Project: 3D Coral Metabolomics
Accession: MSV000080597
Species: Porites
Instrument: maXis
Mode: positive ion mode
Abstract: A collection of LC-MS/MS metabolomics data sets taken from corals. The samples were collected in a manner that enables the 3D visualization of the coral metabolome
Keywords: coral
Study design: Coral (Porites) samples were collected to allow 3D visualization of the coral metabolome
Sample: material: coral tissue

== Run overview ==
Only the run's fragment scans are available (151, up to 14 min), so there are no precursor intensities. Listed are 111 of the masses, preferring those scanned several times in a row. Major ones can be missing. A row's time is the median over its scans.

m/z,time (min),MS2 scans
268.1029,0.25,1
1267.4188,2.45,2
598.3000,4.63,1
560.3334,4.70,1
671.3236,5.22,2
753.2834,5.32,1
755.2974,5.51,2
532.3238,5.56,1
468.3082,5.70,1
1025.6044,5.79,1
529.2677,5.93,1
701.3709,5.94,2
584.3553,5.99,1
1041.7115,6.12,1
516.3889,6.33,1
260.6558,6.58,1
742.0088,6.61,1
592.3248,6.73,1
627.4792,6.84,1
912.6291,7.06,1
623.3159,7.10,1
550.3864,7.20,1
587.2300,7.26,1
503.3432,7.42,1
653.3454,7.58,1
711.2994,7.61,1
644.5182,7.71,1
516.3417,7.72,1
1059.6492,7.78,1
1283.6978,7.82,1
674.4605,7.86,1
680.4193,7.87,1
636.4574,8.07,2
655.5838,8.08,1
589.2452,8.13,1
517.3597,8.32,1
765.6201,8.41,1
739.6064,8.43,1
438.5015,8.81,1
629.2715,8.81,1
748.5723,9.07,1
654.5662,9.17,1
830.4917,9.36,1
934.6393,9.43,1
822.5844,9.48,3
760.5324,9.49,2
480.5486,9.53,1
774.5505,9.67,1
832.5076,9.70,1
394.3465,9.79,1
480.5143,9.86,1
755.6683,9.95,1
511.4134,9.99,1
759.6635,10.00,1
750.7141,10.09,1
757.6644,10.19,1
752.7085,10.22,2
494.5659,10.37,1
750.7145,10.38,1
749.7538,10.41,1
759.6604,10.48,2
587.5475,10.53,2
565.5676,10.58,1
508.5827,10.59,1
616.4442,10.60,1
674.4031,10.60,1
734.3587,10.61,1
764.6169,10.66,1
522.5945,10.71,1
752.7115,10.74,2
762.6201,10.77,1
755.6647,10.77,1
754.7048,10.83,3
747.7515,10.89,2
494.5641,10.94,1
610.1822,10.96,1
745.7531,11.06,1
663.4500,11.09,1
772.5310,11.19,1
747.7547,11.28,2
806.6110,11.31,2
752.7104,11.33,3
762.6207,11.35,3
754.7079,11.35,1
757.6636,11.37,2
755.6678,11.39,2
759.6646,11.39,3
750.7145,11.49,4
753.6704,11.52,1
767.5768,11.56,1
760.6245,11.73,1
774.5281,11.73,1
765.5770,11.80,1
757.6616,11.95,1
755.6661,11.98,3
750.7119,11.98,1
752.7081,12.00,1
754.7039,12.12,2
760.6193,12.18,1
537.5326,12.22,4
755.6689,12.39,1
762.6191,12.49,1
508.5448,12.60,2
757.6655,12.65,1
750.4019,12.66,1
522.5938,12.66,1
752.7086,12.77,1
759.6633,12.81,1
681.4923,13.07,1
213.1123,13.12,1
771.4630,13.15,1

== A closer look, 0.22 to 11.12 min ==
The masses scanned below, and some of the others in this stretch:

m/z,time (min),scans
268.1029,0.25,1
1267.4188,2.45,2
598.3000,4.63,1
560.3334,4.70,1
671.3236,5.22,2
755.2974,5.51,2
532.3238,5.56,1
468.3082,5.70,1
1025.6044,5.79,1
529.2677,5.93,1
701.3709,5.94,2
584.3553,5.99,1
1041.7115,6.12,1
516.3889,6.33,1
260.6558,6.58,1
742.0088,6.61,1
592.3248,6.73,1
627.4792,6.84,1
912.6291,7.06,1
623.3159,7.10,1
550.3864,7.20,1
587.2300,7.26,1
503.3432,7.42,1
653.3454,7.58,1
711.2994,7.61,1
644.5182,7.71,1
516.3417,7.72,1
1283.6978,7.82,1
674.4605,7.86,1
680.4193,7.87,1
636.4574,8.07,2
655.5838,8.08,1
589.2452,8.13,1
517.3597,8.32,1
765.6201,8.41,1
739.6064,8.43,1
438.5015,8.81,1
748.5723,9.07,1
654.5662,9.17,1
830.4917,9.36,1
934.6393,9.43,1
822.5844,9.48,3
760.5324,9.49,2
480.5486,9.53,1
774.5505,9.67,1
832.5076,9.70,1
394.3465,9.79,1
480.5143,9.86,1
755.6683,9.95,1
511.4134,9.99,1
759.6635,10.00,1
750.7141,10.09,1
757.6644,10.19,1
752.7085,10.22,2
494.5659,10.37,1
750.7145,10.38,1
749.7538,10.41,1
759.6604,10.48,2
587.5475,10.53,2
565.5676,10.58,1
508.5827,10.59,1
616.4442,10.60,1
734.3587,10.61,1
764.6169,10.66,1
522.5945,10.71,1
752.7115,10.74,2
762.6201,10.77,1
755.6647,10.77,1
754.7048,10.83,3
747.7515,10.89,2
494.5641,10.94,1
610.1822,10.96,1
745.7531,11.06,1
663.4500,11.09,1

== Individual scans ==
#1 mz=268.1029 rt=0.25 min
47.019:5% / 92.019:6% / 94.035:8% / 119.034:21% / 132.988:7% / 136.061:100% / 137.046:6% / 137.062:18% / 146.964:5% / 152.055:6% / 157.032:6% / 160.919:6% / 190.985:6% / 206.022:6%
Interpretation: Tentatively Adenosine, Nc1ncnc2c1ncn2C1OC(CO)C(O)C1O or a related isomer (C10H13N5O4, [M+H]+). Confidence 0.53. Class: Purine nucleosides. A better scan would help confirm this.
Peak formulas, by exact mass: 137.046: C5H5N4O+ (C5H9NO3 lost) | 136.061: C5H6N5+ (C5H8O4 lost)
Ranked candidates for C10H13N5O4 [M+H]+: Adenosine, Nc1ncnc2c1ncn2C1OC(CO)C(O)C1O, p=24% | something else, p=76%

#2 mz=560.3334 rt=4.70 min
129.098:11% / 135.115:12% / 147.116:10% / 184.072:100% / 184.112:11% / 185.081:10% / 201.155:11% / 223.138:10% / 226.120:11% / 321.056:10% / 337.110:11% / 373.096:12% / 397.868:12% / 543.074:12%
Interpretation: Tentative composition C28H51NO8P+. Confidence 0.82. Class: Glycerophospholipids.
Peak formulas, by exact mass: 226.120: C8H21NO4P+ | 185.081: C9H13O4+ | 184.112: C13H14N+ | 184.072: C5H15NO4P+ | 147.116: C11H15+

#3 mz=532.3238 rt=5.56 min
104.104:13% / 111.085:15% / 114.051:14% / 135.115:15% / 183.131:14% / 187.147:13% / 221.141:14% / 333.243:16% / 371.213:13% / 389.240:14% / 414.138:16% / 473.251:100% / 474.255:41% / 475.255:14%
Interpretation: Tentative composition C28H47NNaO7+. Confidence 0.63. Class: Fatty Acyls.
Peak formulas, by exact mass: 473.251: C25H38NaO7+ (C3H9N lost) | 333.243: C21H33O3+ (C7H14NNaO4 lost)

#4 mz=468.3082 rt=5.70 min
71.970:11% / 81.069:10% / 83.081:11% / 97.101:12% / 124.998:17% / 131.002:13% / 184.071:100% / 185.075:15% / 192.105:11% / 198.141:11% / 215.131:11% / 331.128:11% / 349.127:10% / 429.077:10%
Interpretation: Tentative composition C22H47NO7P+.

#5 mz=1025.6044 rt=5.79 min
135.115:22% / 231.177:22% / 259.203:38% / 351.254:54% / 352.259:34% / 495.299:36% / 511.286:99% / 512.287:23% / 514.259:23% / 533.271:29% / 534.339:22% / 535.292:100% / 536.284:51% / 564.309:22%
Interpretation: Tentative composition C54H89O18+.

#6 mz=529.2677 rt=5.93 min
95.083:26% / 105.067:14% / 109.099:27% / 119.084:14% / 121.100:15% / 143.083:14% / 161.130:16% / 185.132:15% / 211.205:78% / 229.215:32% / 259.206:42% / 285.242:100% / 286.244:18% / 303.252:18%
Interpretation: Formula: undetermined. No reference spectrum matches.

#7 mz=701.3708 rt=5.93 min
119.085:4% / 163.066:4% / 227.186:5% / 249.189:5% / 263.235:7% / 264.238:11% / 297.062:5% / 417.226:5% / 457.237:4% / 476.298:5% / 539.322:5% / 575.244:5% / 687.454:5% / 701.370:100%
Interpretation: Ion C41H46FN8O2+; neutral C41H45FN8O2, RDBE 23; structure open.
Peak formulas, by exact mass: 701.370: C41H46FN8O2+ (precursor) | 227.186: C11H23N4O+ | 163.066: C9H8FN2+

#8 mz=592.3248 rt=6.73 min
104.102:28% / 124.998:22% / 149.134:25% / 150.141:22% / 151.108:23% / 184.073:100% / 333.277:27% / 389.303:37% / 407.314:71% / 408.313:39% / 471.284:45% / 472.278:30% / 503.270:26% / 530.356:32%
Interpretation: Tentative composition C28H51NO10P+. Confidence 0.60.
Peak formulas, by exact mass: 471.284: C25H44O6P+ (C3H7NO4 lost) | 408.313: C24H42NO4+ (C4H9O6P lost) | 407.314: C25H43O4+ (C3H8NO6P lost) | 389.303: C25H41O3+ | 333.277: C22H37O2+ | 184.073: C5H15NO4P+ | 149.134: C11H17+
Ranked candidates for C28H50NO10P [M+H]+: 2-(prostaglandin H2)-glycero-3-phosphocholine, CCCCCC(O)C=CC1C2CC(OO2)C1CC=CCCCC(=O)OC(CO)COP(=O)([O-])OCC[N+](C)(C)C, p=19% | 2-(prostaglandin E2)-glycero-3-phosphocholine, CCCCCC(O)C=CC1C(O)CC(=O)C1CC=CCCCC(=O)OC(CO)COP(=O)([O-])OCC[N+](C)(C)C, p=12% | something else, p=69%

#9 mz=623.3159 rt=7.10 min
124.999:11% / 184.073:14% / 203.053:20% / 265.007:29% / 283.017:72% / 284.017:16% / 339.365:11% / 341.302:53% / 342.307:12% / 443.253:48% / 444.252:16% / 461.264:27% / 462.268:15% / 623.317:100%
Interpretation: A weak lead: LPI 18:0, C27H53O12P, [M+Na]+. A better scan would help confirm this. Confidence 0.68.
Peak formulas, by exact mass: 623.317: C27H53NaO12P+ (precursor) | 461.264: C21H43NaO7P+ (C6H10O5 lost) | 443.253: C21H41NaO6P+ (C6H12O6 lost) | 339.365: C23H47O+ | 265.007: C6H11NaO8P+ | 203.053: C6H12NaO6+

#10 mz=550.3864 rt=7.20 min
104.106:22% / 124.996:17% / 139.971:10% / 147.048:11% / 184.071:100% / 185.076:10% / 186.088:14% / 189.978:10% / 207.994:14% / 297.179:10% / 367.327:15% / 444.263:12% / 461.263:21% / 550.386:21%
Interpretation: LPC 20:1, C28H56NO7P, [M+H]+; lysophosphatidylcholine by its class-specific fragments.
Peak formulas, by exact mass: 550.386: C28H57NO7P+ (precursor) | 186.088: C5H17NO4P+ | 104.106: C5H14NO+

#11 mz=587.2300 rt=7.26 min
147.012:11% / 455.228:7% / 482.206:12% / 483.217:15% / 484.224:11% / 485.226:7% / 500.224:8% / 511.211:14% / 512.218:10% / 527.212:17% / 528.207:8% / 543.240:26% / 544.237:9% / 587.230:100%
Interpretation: Precursor loses CO2 to 543.240, C2H4O2 to 527.212. Formula: undetermined. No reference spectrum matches.

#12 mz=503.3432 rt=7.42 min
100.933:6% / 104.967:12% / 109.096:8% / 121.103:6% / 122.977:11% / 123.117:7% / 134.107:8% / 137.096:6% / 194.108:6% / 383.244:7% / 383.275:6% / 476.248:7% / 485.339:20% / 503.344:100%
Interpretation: Small ions: 123.117 C9H15+. Formula: undetermined. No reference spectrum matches.

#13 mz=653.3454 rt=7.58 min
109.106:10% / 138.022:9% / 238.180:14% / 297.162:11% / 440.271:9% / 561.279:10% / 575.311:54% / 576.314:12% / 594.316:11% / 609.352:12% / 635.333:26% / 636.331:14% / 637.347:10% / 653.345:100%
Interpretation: Precursor loses H2O to 635.333, CO2 to 609.352. Formula candidates: C33H53N2O9S+, score 0.09; C36H49N2O9+, score 0.09. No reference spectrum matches.

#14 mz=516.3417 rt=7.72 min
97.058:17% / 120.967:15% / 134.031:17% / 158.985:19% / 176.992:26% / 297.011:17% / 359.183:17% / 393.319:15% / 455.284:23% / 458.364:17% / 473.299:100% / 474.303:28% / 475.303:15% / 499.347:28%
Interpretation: Tentative composition C25H52NNaO6P+.

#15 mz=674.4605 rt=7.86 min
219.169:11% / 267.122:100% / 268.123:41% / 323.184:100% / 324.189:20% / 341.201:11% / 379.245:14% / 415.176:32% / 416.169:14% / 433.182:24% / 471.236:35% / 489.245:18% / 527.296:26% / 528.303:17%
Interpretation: Tentative composition C39H64NO8+. This ion alone may not settle the call. Confidence 0.58.
Peak formulas, by exact mass: 489.245: C27H37O8+ (C12H27N lost) | 433.182: C23H29O8+ | 323.184: C18H27O5+ | 267.122: C14H19O5+

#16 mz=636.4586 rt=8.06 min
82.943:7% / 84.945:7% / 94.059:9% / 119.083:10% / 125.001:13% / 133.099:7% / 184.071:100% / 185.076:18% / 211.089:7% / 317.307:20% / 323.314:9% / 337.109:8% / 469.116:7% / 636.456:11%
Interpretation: phosphatidylcholine; PC 25:0; C33H66NO8P; [M+H]+.
Peak formulas, by exact mass: 636.456: C33H67NO8P+ (precursor) | 125.001: C2H6O4P+

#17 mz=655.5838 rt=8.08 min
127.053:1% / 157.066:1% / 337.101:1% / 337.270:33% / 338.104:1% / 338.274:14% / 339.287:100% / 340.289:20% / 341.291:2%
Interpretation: Ion formula C38H80NaO6+; adduct and structure open. Confidence 0.91.

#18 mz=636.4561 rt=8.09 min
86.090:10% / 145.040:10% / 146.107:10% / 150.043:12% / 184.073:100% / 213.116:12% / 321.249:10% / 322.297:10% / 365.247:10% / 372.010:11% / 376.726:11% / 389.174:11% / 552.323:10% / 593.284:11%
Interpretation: phosphatidylcholine; PC 25:0; C33H66NO8P; [M+H]+. Only the total of carbons and double bonds is known.
Peak formulas, by exact mass: 365.247: C18H38O5P+ | 184.073: C5H15NO4P+

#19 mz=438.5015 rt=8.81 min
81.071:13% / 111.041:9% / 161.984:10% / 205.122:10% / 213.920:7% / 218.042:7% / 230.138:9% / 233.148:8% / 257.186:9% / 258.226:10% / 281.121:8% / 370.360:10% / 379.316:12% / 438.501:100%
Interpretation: Tentative composition C30H64N+. A better scan would help confirm this.

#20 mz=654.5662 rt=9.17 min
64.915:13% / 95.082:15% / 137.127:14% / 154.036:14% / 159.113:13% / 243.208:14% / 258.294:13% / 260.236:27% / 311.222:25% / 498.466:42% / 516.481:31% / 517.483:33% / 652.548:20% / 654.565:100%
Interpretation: Tentative composition C39H76NO6+.

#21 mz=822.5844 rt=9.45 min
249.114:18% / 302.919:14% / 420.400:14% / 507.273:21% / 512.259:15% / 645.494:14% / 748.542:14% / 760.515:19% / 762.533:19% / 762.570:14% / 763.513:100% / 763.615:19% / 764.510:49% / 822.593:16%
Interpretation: Precursor loses C3H9N to 763.513. Formula: undetermined. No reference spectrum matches.

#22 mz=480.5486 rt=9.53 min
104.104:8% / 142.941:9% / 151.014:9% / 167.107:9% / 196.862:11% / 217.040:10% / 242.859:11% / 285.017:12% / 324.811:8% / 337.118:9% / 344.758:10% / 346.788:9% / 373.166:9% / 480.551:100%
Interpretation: Tentative composition C33H70N+. A better scan would help confirm this.

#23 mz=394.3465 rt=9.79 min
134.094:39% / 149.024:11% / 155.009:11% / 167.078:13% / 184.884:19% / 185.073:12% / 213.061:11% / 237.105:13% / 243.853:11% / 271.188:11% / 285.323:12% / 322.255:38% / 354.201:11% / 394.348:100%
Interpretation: Tentative composition C28H44N+. Some main peaks are unassigned, so the spectrum may be mixed.

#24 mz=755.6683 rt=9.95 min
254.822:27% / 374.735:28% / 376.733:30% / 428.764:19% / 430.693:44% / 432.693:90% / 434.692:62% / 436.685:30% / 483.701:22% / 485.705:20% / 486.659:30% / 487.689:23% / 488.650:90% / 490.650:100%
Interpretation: Formula: undetermined. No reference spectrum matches.

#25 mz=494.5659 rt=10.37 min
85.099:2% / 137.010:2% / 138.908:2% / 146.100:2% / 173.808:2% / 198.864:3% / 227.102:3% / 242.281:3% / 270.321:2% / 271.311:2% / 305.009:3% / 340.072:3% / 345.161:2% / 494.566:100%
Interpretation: Tentative composition C34H72N+. A better scan would help confirm this.

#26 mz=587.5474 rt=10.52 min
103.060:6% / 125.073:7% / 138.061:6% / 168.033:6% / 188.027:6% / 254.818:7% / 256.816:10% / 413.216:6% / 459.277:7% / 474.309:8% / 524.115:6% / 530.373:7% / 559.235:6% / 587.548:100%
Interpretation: Tentative composition C36H72N2NaO2+. This ion alone may not settle the call.

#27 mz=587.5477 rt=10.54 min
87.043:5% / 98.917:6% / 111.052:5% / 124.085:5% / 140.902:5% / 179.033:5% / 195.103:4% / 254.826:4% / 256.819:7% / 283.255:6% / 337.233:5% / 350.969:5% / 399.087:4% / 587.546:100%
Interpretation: Tentative composition C36H72N2NaO2+. This ion alone may not settle the call.

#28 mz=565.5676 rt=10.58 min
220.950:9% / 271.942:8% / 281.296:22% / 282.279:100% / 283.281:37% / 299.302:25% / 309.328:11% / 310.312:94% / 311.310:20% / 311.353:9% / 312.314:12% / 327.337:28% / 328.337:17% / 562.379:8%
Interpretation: Tentative composition C36H73N2O2+. Confidence 0.58.
Peak formulas, by exact mass: 327.337: C20H43N2O+ | 310.312: C20H40NO+ | 309.328: C20H41N2+ | 282.279: C18H36NO+ | 281.296: C18H37N2+
Ranked candidates for C36H72N2O2 [M+H]+: N-[2-(hexadecanoylamino)ethyl]octadecanamide, CCCCCCCCCCCCCCCCCC(=O)NCCNC(=O)CCCCCCCCCCCCCCC, p=38% | N-[4-(hexadecanoylamino)butyl]hexadecanamide, CCCCCCCCCCCCCCCC(=O)NCCCCNC(=O)CCCCCCCCCCCCCCC, p=4% | something else, p=58%

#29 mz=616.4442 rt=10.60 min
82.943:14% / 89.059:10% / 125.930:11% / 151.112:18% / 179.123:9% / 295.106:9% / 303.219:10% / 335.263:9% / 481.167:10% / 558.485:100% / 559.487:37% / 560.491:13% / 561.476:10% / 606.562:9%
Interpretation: Small ions: 151.112 C10H15O+, 89.059 C4H9O2+. Formula: undetermined. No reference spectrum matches.

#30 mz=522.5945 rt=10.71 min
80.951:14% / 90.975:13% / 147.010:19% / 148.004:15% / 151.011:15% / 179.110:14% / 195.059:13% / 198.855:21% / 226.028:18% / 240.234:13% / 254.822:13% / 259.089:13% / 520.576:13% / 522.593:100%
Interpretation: Tentative composition C36H76N+. A better scan would help confirm this. Some main peaks are unassigned, so the spectrum may be mixed.

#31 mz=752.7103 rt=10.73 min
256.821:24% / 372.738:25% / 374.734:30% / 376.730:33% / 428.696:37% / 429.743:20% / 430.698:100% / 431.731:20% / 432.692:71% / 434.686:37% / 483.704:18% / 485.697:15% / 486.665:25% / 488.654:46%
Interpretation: Tentative composition C47H94NO5+. A better scan would help confirm this. Some main peaks are unassigned, so the spectrum may be mixed.

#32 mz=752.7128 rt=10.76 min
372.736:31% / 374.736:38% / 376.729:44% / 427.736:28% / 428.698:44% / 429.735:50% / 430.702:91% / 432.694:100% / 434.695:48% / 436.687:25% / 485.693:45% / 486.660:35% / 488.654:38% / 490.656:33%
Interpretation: Tentative composition C47H94NO5+. Some main peaks are unassigned, so the spectrum may be mixed.

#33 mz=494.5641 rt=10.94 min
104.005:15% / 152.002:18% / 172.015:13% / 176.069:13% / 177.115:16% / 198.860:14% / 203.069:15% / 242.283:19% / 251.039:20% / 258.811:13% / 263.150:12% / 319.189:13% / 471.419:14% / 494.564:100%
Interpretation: Tentative composition C34H72N+. A better scan would help confirm this. Some main peaks are unassigned, so the spectrum may be mixed.

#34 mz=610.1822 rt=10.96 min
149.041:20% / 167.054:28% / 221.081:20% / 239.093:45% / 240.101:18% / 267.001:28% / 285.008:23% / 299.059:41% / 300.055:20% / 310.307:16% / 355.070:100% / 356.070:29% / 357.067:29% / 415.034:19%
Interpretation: Reads as siloxane background ion. A better scan would help confirm this. Confidence 0.93.

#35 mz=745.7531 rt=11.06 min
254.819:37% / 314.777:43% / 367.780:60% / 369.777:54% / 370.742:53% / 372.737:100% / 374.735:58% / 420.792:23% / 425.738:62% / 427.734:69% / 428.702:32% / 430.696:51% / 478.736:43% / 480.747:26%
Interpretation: Formula: undetermined. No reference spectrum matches.

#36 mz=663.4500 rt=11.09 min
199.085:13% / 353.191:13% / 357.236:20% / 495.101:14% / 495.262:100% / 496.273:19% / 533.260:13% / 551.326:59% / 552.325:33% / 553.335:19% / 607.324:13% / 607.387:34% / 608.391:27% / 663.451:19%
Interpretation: Tentatively Tris(2,4-di-tert-butylphenyl)phosphate, CC(C)(C)c1ccc(OP(=O)(Oc2ccc(C(C)(C)C)cc2C(C)(C)C)Oc2ccc(C(C)(C)C)cc2C(C)(C)C)c(C(C)(C)C)c1 or a related isomer (C42H63O4P, [M+H]+). Confidence 0.58. Class: Organic phosphoric acids and derivatives.
Peak formulas, by exact mass: 663.451: C42H64O4P+ (precursor) | 607.387: C38H56O4P+ (C4H8 lost) | 551.326: C34H48O4P+ (C8H16 lost) | 495.262: C30H40O4P+ (C12H24 lost) | 353.191: C26H25O+
Ranked candidates for C42H63O4P [M+H]+: Tris(2,4-di-tert-butylphenyl)phosphate, CC(C)(C)c1ccc(OP(=O)(Oc2ccc(C(C)(C)C)cc2C(C)(C)C)Oc2ccc(C(C)(C)C)cc2C(C)(C)C)c(C(C)(C)C)c1, p=43% | tris(2,6-ditert-butylphenyl) phosphate, CC(C)(C)c1cccc(C(C)(C)C)c1OP(=O)(Oc1c(C(C)(C)C)cccc1C(C)(C)C)Oc1c(C(C)(C)C)cccc1C(C)(C)C, p=4% | something else, p=53%

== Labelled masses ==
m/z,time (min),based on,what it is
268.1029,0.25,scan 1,"tentatively Adenosine or an isomer, C10H13N5O4 [M+H]+"
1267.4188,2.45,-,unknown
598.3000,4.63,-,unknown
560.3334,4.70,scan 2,tentatively C28H51NO8P+
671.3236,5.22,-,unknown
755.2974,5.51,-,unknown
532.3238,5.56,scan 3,tentatively C28H47NNaO7+
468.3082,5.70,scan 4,tentatively C22H47NO7P+
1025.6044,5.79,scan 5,tentatively C54H89O18+
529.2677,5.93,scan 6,unknown
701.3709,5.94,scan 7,C41H46FN8O2+
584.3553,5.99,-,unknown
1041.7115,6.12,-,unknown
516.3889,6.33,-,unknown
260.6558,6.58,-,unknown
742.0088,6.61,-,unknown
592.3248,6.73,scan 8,tentatively C28H51NO10P+
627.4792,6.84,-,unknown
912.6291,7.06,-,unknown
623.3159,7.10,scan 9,"tentatively LPI 18:0, C27H53O12P [M+Na]+"
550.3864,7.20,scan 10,"LPC 20:1, C28H56NO7P [M+H]+"
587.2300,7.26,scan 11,unknown
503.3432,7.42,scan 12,unknown
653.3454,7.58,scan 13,unknown
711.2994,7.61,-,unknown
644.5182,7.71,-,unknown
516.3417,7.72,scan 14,tentatively C25H52NNaO6P+
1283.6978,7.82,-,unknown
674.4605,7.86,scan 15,tentatively C39H64NO8+
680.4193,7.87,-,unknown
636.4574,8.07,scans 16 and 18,"PC 25:0, C33H66NO8P [M+H]+"
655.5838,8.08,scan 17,C38H80NaO6+
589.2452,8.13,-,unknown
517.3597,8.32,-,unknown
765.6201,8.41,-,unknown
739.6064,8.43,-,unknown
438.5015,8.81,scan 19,tentatively C30H64N+
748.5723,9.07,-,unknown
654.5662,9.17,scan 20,tentatively C39H76NO6+
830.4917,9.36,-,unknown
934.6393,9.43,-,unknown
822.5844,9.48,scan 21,unknown
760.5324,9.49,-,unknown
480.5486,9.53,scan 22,tentatively C33H70N+
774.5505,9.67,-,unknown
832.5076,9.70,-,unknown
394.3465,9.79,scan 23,tentatively C28H44N+ (the spectrum may be mixed)
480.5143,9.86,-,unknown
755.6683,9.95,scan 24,unknown
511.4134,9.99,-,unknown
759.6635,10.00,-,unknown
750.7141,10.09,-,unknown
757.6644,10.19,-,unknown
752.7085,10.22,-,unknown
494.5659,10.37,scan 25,tentatively C34H72N+
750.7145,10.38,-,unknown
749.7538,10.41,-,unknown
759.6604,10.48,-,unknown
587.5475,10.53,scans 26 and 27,tentatively C36H72N2NaO2+
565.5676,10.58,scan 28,tentatively C36H73N2O2+
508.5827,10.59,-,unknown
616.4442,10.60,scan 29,unknown
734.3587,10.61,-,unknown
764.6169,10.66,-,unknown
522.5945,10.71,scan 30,tentatively C36H76N+ (the spectrum may be mixed)
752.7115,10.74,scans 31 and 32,tentatively C47H94NO5+ (the spectrum may be mixed)
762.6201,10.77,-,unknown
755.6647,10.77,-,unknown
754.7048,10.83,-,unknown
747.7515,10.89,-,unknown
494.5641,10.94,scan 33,tentatively C34H72N+ (the spectrum may be mixed)
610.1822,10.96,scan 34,probably a siloxane background ion
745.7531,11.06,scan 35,unknown
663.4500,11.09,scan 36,"tentatively Tris(2,4-di-tert-butylphenyl)phosphate or an isomer, C42H63O4P [M+H]+, usually a lab contaminant"